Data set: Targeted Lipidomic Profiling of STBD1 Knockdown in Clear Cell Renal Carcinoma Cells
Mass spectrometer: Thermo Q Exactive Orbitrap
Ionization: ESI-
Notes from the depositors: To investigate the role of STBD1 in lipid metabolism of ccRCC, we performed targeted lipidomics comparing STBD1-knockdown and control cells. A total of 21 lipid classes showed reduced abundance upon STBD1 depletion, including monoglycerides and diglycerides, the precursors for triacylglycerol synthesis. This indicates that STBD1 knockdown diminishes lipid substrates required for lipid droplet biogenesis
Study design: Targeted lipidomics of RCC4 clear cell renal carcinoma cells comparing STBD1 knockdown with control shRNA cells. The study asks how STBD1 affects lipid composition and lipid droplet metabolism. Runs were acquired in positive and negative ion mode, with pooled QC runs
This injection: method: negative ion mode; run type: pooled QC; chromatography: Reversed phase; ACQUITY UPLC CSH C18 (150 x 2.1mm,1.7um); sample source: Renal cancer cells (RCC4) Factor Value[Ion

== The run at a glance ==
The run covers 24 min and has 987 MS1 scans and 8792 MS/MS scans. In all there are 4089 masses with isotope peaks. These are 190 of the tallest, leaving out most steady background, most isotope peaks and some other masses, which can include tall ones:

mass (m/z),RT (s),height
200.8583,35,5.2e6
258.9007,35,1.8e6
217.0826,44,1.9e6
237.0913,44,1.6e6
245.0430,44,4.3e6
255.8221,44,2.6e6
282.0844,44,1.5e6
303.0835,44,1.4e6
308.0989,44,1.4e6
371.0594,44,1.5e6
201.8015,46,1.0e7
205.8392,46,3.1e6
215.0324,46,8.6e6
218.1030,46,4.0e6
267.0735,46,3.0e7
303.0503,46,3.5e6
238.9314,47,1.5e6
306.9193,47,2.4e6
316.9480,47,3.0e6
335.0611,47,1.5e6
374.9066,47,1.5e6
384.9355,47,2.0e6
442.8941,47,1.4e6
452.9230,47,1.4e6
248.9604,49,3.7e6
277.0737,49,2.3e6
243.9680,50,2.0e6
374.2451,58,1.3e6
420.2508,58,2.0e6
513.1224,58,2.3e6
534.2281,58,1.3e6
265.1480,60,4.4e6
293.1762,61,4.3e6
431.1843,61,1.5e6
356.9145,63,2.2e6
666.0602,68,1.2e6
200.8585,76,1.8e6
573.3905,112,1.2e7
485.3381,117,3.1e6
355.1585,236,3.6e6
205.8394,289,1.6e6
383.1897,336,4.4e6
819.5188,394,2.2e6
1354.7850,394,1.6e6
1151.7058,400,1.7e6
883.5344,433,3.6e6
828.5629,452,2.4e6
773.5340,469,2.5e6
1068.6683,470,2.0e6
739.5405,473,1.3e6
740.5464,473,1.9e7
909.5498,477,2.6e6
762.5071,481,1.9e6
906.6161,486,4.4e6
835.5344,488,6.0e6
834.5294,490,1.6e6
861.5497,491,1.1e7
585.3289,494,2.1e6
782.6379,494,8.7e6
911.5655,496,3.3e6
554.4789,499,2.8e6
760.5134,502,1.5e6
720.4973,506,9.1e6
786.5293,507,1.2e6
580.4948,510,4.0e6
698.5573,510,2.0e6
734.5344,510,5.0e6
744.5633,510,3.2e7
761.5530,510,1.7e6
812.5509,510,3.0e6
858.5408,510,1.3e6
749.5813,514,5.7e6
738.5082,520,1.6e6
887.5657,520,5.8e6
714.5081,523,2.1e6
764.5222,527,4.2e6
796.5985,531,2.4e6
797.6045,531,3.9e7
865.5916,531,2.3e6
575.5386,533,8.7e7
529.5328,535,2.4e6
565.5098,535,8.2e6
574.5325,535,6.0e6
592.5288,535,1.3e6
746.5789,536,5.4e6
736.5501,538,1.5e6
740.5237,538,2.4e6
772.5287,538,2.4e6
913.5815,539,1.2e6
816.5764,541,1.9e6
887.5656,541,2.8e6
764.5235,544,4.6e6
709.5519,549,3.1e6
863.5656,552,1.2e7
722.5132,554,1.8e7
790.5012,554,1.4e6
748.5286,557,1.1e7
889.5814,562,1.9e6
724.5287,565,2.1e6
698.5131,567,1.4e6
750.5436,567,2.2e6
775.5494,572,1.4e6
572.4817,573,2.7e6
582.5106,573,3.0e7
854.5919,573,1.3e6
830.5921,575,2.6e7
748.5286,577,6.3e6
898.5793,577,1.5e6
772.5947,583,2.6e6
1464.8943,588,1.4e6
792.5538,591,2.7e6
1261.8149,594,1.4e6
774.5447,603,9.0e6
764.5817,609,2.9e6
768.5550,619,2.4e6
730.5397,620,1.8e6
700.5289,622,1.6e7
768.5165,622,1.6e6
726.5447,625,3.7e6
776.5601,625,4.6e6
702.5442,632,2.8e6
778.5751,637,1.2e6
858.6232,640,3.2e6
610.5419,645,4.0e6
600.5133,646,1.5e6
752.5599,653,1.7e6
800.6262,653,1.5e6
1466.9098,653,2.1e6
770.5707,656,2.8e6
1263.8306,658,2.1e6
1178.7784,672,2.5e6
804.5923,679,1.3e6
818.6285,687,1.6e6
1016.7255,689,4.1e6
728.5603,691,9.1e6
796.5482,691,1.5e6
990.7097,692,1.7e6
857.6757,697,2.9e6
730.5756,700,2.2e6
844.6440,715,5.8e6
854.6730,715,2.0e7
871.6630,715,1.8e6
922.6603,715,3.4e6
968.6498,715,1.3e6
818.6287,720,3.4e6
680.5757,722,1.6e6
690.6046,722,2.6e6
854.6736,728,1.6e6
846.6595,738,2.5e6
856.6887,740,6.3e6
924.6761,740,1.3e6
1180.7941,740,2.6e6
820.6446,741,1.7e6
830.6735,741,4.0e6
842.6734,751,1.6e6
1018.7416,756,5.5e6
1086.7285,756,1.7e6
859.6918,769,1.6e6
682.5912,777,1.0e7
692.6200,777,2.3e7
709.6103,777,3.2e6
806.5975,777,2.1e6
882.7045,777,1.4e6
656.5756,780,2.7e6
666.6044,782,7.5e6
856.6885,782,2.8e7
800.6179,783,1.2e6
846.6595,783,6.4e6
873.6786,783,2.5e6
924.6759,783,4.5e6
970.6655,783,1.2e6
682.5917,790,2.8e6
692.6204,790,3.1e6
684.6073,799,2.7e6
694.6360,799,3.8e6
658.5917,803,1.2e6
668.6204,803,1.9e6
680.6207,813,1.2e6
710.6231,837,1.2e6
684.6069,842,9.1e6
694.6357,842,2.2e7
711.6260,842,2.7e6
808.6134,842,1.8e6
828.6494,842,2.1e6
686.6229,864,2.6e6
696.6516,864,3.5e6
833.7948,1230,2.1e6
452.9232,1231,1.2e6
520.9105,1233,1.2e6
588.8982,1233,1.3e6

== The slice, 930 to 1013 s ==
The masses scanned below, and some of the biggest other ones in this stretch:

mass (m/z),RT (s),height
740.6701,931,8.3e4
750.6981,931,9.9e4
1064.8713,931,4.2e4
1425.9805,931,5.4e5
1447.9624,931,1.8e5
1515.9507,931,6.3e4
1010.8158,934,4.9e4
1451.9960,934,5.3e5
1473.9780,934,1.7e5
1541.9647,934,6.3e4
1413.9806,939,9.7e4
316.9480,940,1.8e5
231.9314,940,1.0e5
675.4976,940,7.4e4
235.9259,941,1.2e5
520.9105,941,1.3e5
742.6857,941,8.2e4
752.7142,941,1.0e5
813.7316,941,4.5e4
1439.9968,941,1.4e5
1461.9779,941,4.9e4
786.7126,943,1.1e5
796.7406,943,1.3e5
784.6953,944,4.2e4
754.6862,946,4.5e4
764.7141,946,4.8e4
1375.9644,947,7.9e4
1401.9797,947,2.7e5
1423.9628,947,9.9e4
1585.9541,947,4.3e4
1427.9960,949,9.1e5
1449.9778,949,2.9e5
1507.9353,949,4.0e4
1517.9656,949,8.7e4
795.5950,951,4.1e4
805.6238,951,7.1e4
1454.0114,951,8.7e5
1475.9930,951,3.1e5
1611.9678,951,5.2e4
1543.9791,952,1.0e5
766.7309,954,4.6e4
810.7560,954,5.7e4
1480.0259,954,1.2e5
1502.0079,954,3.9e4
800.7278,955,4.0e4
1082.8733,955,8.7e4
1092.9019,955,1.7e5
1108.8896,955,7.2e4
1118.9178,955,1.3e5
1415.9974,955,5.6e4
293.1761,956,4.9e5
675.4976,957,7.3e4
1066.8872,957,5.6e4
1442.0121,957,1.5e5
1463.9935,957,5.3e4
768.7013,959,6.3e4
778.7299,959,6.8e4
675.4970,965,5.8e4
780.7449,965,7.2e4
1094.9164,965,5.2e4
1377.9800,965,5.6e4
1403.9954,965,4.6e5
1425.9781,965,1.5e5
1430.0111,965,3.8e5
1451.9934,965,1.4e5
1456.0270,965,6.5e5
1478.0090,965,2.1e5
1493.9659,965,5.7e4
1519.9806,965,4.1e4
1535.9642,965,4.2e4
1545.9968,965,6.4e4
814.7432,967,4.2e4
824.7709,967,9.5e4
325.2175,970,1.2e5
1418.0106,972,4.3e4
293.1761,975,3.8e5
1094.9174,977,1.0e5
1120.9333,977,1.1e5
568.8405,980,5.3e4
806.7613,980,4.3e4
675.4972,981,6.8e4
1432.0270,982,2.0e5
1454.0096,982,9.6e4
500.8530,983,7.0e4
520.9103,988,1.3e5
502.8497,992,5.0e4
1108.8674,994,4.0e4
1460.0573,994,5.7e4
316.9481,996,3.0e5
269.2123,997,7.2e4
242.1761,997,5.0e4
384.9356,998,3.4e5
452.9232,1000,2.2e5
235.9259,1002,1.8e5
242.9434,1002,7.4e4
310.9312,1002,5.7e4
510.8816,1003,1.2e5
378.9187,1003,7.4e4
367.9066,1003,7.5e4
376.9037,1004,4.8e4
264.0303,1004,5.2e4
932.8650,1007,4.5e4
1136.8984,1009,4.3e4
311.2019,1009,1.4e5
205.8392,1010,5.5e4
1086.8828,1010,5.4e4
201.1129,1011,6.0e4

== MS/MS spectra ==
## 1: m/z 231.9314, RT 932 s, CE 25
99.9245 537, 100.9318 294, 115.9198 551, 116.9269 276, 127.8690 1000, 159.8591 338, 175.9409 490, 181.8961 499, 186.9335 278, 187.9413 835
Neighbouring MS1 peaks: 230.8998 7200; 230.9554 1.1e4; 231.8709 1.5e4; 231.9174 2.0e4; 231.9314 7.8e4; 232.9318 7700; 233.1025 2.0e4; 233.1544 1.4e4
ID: Likely inorganic or metal-containing ion. Estimated probability 0.80.

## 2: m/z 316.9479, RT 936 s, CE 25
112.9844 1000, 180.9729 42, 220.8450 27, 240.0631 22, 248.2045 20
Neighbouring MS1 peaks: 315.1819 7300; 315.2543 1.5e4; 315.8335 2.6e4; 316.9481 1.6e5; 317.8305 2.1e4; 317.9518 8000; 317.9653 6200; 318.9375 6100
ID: Likely inorganic or metal-containing ion. Estimated probability 0.80.

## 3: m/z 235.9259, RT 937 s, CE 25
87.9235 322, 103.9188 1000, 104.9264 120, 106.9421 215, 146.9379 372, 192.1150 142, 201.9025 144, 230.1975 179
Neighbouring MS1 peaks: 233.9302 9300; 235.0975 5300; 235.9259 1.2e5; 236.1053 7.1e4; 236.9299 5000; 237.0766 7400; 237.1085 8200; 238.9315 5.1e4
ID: Likely inorganic or metal-containing ion. Estimated probability 0.80.

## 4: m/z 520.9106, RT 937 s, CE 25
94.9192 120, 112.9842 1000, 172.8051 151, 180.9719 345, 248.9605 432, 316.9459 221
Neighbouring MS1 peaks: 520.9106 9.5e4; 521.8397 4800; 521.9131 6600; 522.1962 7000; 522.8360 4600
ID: Likely inorganic or metal-containing ion. Estimated probability 0.80.

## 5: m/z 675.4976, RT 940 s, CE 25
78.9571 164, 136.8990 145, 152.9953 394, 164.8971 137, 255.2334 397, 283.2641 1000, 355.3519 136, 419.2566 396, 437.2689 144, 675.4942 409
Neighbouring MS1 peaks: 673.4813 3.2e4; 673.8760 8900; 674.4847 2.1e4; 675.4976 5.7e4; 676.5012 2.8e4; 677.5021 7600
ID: The fragments point to phosphatidic acid: PA 16:0_18:0, C37H73O8P, [M-H]-.
Peaks: 152.9953: C3H6O5P-; 255.2334: C16H31O2-; 283.2641: C18H35O2-; 419.2566: C21H40O6P-; 675.4942: C37H72O8P- precursor

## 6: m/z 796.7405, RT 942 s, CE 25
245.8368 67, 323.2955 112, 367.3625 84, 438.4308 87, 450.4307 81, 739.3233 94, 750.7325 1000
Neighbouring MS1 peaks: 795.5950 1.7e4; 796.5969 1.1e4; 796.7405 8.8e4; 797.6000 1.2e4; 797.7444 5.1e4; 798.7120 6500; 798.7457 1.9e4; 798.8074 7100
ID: Composition C49H98NO6-; not identified further. Estimated probability 1.00. Likely class: Sphingolipids.
Peaks: 323.2955: C21H39O2-; 438.4308: C28H56NO2-; 450.4307: C29H56NO2-; 750.7325: C48H96NO4- (loss of CH2O2)

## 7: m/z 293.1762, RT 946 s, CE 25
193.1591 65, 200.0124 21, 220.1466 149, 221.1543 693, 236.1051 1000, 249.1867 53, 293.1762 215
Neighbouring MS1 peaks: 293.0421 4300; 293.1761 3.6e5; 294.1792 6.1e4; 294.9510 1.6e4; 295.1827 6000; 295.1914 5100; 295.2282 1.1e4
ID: Composition C17H25O4-; not identified further. Estimated probability 1.00.
Peaks: 193.1591: C13H21O-; 220.1466: C14H20O2-•; 221.1543: C14H21O2- (loss of C3H4O2); 236.1051: C13H16O4-•; 249.1867: C16H25O2- (loss of CO2); 293.1762: C17H25O4- precursor

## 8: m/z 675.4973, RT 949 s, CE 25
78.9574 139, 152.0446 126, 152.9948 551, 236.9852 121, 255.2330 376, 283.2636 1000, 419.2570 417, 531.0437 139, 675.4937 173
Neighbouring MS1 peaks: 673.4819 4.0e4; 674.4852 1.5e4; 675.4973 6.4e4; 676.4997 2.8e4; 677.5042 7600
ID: [M-H]- of PA 16:0_18:0, C37H73O8P (rule-based lipid annotation).
Peaks: 255.2330: C16H31O2-; 283.2636: C18H35O2-; 419.2570: C21H40O6P-; 675.4937: C37H72O8P- precursor

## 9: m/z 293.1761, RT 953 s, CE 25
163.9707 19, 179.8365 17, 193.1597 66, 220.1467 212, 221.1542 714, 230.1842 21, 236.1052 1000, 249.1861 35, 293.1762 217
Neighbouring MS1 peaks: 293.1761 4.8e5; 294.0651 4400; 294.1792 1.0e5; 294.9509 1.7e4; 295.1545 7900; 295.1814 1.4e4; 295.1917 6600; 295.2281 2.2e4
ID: Composition C17H25O4-; not identified further. Estimated probability 1.00.
Peaks: 193.1597: C13H21O-; 220.1467: C14H20O2-•; 221.1542: C14H21O2- (loss of C3H4O2); 236.1052: C13H16O4-•; 293.1762: C17H25O4- precursor

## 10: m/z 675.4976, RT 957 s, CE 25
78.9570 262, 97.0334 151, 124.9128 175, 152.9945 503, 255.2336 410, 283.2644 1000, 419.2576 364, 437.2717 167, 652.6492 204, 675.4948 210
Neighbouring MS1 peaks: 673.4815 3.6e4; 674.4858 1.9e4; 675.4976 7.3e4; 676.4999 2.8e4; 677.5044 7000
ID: Lipid: PA 16:0_18:0 (C37H73O8P, [M-H]-).
Peaks: 255.2336: C16H31O2-; 283.2644: C18H35O2-; 419.2576: C21H40O6P-; 675.4948: C37H72O8P- precursor

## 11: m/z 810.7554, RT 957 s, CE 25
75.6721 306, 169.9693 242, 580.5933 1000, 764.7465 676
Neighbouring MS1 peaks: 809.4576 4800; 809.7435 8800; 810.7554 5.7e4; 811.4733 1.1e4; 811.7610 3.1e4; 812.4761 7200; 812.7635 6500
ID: Ion formula probably C50H100NO6-.

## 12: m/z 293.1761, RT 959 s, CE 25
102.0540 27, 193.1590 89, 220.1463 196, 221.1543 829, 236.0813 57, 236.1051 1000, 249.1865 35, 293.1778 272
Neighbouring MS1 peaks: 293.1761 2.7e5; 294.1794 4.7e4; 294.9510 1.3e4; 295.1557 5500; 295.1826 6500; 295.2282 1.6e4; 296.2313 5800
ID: Composition C17H25O4-; not identified further. Estimated probability 1.00.
Peaks: 193.1590: C13H21O-; 220.1463: C14H20O2-•; 221.1543: C14H21O2- (loss of C3H4O2); 236.1051: C13H16O4-•; 293.1778: C17H25O4- precursor

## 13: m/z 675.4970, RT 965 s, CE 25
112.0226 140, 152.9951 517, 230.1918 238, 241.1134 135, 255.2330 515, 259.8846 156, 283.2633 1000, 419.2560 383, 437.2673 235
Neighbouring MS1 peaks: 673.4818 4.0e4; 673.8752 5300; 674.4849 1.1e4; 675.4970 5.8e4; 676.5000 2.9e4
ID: Lipid: PA 16:0_18:0 (C37H73O8P, [M-H]-).
Peaks: 152.9951: C3H6O5P-; 255.2330: C16H31O2-; 283.2633: C18H35O2-; 419.2560: C21H40O6P-; 437.2673: C21H42O7P-

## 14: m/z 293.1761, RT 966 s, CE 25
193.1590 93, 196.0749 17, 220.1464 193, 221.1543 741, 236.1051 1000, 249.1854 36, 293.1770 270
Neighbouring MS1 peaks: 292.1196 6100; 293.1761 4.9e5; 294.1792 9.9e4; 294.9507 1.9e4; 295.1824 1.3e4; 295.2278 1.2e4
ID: Composition C17H25O4-; not identified further. Estimated probability 1.00.
Peaks: 193.1590: C13H21O-; 220.1464: C14H20O2-•; 221.1543: C14H21O2- (loss of C3H4O2); 236.1051: C13H16O4-•; 293.1770: C17H25O4- precursor

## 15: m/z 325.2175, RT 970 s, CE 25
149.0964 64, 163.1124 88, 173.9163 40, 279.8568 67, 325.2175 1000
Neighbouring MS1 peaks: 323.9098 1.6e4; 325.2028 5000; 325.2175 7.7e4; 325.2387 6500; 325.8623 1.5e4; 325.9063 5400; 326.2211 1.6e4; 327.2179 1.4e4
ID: Composition C22H29O2-; not identified further. Estimated probability 0.96.
Peaks: 149.0964: C10H13O-; 163.1124: C11H15O-; 325.2175: C22H29O2- precursor

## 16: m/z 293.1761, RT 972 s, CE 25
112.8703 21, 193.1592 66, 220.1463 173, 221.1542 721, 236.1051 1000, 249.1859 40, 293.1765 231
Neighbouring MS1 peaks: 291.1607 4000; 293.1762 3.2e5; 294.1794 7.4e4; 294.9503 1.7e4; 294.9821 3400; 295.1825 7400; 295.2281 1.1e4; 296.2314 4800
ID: Composition C17H25O4-; not identified further. Estimated probability 1.00.
Peaks: 193.1592: C13H21O-; 220.1463: C14H20O2-•; 221.1542: C14H21O2- (loss of C3H4O2); 236.1051: C13H16O4-•; 293.1765: C17H25O4- precursor

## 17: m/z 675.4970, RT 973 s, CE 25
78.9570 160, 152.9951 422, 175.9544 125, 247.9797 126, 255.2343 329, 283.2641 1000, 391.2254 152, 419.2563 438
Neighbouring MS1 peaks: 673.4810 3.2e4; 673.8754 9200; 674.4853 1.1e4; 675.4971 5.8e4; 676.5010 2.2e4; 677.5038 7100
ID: [M-H]- of PA 16:0_18:0, C37H73O8P (rule-based lipid annotation).
Peaks: 152.9951: C3H6O5P-; 283.2641: C18H35O2-; 391.2254: C19H36O6P-; 419.2563: C21H40O6P-

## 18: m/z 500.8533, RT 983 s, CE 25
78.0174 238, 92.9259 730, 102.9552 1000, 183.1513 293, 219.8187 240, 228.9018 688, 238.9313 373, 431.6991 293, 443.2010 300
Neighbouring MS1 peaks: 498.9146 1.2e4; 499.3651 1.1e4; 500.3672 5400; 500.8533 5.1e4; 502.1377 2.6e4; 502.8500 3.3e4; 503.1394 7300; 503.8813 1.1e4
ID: Likely inorganic or metal-containing ion. Estimated probability 0.80.

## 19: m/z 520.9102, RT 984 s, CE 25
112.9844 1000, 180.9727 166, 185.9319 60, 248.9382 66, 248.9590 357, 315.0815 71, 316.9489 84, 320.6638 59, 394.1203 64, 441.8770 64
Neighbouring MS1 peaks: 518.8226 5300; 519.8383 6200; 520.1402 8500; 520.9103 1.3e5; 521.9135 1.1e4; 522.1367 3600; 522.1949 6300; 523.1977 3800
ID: Likely inorganic or metal-containing ion. Estimated probability 0.80.

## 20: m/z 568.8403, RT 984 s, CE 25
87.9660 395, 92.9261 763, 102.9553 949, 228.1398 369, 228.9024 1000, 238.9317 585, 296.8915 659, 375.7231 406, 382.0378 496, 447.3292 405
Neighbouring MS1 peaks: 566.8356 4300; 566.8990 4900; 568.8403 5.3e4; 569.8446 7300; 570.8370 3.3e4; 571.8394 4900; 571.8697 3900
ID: Likely inorganic or metal-containing ion. Estimated probability 0.80.

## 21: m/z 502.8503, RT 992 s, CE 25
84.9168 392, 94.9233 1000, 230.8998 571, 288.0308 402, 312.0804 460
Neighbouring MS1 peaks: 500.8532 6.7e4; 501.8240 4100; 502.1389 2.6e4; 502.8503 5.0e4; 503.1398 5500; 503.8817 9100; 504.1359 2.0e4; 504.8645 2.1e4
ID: Likely inorganic or metal-containing ion. Estimated probability 0.65.

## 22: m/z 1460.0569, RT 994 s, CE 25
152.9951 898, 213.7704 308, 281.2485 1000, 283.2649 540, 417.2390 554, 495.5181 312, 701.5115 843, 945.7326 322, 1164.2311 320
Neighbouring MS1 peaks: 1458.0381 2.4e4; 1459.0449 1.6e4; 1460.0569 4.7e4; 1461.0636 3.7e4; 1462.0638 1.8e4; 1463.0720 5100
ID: A weak lead: CL 72:2, C81H154O17P2, [M-H]-. This scan alone may not settle the call. Estimated probability 0.62.
Peaks: 152.9951: C3H6O5P-; 281.2485: C18H33O2-; 283.2649: C18H35O2-; 945.7326: C57H102O8P-

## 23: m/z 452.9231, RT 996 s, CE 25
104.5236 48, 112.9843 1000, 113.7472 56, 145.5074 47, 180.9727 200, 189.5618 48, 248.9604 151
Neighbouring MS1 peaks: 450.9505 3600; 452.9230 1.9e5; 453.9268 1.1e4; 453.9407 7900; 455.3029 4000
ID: Likely inorganic or metal-containing ion. Estimated probability 0.80.

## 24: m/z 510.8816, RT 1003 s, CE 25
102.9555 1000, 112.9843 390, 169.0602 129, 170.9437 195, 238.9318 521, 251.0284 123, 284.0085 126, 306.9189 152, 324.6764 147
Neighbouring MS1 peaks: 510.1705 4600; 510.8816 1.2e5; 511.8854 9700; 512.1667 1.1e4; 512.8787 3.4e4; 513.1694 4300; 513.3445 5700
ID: Likely inorganic or metal-containing ion. Estimated probability 0.80.

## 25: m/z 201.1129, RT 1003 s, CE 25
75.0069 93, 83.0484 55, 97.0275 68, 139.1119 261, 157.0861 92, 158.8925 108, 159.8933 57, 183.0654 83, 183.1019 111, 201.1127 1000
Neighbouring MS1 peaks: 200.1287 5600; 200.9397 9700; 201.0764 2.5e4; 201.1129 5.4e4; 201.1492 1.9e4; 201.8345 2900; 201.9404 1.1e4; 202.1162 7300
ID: Ion formula probably C10H17O4-. This scan alone may not settle the call. The spectrum may be mixed.

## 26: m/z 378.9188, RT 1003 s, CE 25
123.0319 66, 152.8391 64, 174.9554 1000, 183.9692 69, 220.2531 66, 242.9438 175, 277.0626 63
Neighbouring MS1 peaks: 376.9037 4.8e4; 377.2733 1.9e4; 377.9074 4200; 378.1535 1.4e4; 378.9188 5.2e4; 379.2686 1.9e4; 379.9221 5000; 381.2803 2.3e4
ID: Likely inorganic or metal-containing ion. Estimated probability 0.65.

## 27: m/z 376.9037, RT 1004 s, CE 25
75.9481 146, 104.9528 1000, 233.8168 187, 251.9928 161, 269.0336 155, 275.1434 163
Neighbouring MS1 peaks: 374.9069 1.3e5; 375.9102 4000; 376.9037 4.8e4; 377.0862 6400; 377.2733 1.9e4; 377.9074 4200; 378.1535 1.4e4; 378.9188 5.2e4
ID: Likely inorganic or metal-containing ion. Estimated probability 0.65.

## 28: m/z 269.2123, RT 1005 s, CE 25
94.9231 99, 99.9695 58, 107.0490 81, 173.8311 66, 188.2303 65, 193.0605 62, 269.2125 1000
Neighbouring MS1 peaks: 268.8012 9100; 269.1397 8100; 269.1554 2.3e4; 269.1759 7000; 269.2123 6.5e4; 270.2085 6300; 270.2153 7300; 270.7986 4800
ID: Ion formula probably C16H29O3-. This scan alone may not settle the call.

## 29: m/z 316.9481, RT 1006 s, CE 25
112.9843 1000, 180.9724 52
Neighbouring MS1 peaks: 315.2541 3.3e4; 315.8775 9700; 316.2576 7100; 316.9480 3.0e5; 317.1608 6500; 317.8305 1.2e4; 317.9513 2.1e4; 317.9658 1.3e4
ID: Reads as salt cluster ion (C5HO6F6Na2-). Estimated probability 0.95.

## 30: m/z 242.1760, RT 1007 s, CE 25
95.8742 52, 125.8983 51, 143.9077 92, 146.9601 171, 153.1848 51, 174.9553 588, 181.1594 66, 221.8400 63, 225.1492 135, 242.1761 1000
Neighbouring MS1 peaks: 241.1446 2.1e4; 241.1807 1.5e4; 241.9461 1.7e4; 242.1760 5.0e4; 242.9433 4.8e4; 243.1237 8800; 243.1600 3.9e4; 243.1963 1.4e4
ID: Ion formula probably C13H24NO3-. This spectrum alone may not be enough to confirm it.

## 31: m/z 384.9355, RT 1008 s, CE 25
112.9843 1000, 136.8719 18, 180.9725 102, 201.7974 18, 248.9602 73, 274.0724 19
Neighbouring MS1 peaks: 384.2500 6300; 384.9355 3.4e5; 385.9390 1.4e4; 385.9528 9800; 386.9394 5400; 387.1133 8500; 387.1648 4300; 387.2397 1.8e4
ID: Reads as salt cluster ion (C6O6F9Na2-). Estimated probability 0.96.

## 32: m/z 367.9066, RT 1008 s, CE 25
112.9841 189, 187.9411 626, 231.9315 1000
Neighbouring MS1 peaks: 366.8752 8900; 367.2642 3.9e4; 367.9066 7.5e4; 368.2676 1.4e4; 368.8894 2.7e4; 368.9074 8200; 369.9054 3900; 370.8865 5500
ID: Likely inorganic or metal-containing ion. Estimated probability 0.80.

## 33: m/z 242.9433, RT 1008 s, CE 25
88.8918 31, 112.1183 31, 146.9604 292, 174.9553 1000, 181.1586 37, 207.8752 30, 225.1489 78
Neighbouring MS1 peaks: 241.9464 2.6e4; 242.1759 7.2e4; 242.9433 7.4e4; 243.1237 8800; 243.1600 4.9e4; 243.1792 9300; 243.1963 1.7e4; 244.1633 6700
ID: Likely inorganic or metal-containing ion. This scan alone may not settle the call. Estimated probability 0.78. The spectrum may be mixed.

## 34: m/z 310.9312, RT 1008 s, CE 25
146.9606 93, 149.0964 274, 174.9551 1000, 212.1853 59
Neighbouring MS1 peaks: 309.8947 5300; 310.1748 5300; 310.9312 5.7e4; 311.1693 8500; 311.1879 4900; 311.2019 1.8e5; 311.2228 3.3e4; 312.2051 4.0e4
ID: Likely inorganic or metal-containing ion. Estimated probability 0.65. The spectrum may be mixed.

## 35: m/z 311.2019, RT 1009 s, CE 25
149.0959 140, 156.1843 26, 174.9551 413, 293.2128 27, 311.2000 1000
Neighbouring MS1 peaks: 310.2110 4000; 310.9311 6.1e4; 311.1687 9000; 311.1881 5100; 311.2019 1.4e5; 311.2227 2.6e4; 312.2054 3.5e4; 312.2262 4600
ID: Ion formula probably C21H27O2-.

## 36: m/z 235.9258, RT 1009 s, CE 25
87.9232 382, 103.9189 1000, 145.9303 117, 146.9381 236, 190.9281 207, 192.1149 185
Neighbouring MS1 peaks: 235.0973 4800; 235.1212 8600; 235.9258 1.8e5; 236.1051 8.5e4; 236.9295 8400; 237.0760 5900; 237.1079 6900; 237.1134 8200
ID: Likely inorganic or metal-containing ion. Estimated probability 0.80.

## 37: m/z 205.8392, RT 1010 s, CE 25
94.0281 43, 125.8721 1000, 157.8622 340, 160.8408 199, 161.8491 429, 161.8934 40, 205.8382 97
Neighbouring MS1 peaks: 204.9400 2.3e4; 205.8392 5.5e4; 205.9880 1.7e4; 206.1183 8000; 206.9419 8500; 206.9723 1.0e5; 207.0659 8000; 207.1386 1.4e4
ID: Likely inorganic or metal-containing ion. Estimated probability 0.80.

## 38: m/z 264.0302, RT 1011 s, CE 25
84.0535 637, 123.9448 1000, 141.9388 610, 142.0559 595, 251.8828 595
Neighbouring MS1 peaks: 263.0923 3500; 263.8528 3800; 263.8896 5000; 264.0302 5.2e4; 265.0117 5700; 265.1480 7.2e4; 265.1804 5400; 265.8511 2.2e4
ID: Likely inorganic or metal-containing ion. Estimated probability 0.65.

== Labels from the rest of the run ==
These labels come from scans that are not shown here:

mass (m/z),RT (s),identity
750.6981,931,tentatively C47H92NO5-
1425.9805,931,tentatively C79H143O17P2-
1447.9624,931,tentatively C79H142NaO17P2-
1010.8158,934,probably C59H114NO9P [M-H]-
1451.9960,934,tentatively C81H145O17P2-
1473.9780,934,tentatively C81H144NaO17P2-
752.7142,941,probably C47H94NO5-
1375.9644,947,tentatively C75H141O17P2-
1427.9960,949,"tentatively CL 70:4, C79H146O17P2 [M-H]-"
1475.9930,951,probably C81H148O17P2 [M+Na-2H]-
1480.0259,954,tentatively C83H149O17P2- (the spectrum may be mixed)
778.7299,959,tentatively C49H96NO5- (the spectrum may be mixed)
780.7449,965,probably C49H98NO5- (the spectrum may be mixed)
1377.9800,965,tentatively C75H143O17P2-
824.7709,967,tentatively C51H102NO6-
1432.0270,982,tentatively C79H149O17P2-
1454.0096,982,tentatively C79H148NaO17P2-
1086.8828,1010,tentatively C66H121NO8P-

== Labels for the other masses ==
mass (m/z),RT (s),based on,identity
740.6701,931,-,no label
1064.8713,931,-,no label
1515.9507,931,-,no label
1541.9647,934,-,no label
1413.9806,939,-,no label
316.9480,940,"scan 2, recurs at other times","probably an inorganic or metal-containing ion (perhaps background, or a peak's tail)"
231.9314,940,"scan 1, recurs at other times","probably an inorganic or metal-containing ion (perhaps background, or a peak's tail)"
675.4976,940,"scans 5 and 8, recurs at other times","PA 16:0_18:0, C37H73O8P [M-H]- (perhaps background, or a peak's tail)"
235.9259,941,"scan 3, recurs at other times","probably an inorganic or metal-containing ion (perhaps background, or a peak's tail)"
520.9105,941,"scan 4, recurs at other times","probably an inorganic or metal-containing ion (perhaps background, or a peak's tail)"
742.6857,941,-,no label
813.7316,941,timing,probably [M+NO3]- of the molecule that gives 796.7406 (C48H97NO4)
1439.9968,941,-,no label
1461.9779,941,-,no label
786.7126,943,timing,probably [M+Cl]- of the molecule that gives 796.7406 (C48H97NO4)
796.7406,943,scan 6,"C49H98NO6-, which with 786.7126 and 813.7316 fits [M+HCOO]- of C48H97NO4"
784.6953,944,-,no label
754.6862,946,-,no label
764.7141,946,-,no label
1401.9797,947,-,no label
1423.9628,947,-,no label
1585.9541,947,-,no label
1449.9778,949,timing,probably [M+Na-2H]- of the molecule that gives 1427.9960 (tentatively CL 70:4)
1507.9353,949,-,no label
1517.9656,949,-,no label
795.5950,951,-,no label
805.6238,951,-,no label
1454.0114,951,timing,probably [M-H]- of the molecule that gives 1475.9930 (C81H148O17P2)
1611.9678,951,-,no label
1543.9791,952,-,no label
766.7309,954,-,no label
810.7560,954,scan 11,tentatively C50H100NO6-
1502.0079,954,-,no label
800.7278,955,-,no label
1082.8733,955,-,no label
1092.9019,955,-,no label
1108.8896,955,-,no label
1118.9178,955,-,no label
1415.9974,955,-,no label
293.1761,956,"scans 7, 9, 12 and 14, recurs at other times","C17H25O4- (perhaps background, or a peak's tail)"
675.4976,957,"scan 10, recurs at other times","PA 16:0_18:0, C37H73O8P [M-H]- (perhaps background, or a peak's tail)"
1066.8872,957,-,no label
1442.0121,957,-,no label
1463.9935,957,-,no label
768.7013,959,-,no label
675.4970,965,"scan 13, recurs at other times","PA 16:0_18:0, C37H73O8P [M-H]- (perhaps background, or a peak's tail)"
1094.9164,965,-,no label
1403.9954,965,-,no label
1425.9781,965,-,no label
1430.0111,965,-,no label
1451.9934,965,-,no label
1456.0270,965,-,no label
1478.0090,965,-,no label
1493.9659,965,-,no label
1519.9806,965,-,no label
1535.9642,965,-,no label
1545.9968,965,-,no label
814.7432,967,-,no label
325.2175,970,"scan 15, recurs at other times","C22H29O2- (perhaps background, or a peak's tail)"
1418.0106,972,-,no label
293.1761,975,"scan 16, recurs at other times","C17H25O4- (perhaps background, or a peak's tail)"
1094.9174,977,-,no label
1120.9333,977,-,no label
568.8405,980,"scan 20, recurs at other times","probably an inorganic or metal-containing ion (perhaps background, or a peak's tail)"
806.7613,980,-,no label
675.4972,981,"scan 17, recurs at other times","PA 16:0_18:0, C37H73O8P [M-H]- (perhaps background, or a peak's tail)"
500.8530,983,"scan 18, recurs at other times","probably an inorganic or metal-containing ion (perhaps background, or a peak's tail)"
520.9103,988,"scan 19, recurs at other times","probably an inorganic or metal-containing ion (perhaps background, or a peak's tail)"
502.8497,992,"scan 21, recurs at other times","probably an inorganic or metal-containing ion (perhaps background, or a peak's tail)"
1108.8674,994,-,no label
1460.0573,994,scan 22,"tentatively CL 72:2, C81H154O17P2 [M-H]-"
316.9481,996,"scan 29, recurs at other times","probably a salt cluster ion (perhaps background, or a peak's tail)"
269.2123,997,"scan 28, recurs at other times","tentatively C16H29O3- (perhaps background, or a peak's tail)"
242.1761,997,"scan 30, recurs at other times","tentatively C13H24NO3- (perhaps background, or a peak's tail)"
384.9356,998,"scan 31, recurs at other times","probably a salt cluster ion (perhaps background, or a peak's tail)"
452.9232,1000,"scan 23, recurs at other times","probably an inorganic or metal-containing ion (perhaps background, or a peak's tail)"
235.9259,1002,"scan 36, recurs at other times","probably an inorganic or metal-containing ion (perhaps background, or a peak's tail)"
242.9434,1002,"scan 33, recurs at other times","probably an inorganic or metal-containing ion (perhaps background, or a peak's tail)"
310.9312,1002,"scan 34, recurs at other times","probably an inorganic or metal-containing ion (perhaps background, or a peak's tail)"
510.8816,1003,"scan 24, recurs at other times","probably an inorganic or metal-containing ion (perhaps background, or a peak's tail)"
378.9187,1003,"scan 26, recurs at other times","probably an inorganic or metal-containing ion (perhaps background, or a peak's tail)"
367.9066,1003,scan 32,probably an inorganic or metal-containing ion
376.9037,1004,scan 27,probably an inorganic or metal-containing ion
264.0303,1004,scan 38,probably an inorganic or metal-containing ion
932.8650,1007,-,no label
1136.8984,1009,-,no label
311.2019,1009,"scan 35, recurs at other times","tentatively C21H27O2- (perhaps background, or a peak's tail)"
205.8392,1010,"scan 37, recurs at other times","probably an inorganic or metal-containing ion (perhaps background, or a peak's tail)"
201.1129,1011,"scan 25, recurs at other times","tentatively C10H17O4- (the spectrum may be mixed) (perhaps background, or a peak's tail)"

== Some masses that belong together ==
- At 943 s, 3 masses probably come from one molecule, C48H97NO4: 796.7406 [M+HCOO]-, 786.7126 [M+Cl]- and 813.7316 [M+NO3]-.
- At 949 s, 2 masses probably come from one molecule, tentatively CL 70:4 (C79H146O17P2): 1427.9960 [M-H]- and 1449.9778 [M+Na-2H]-.
- At 951 s, 2 masses probably come from one molecule, C81H148O17P2: 1475.9930 [M+Na-2H]- and 1454.0114 [M-H]-.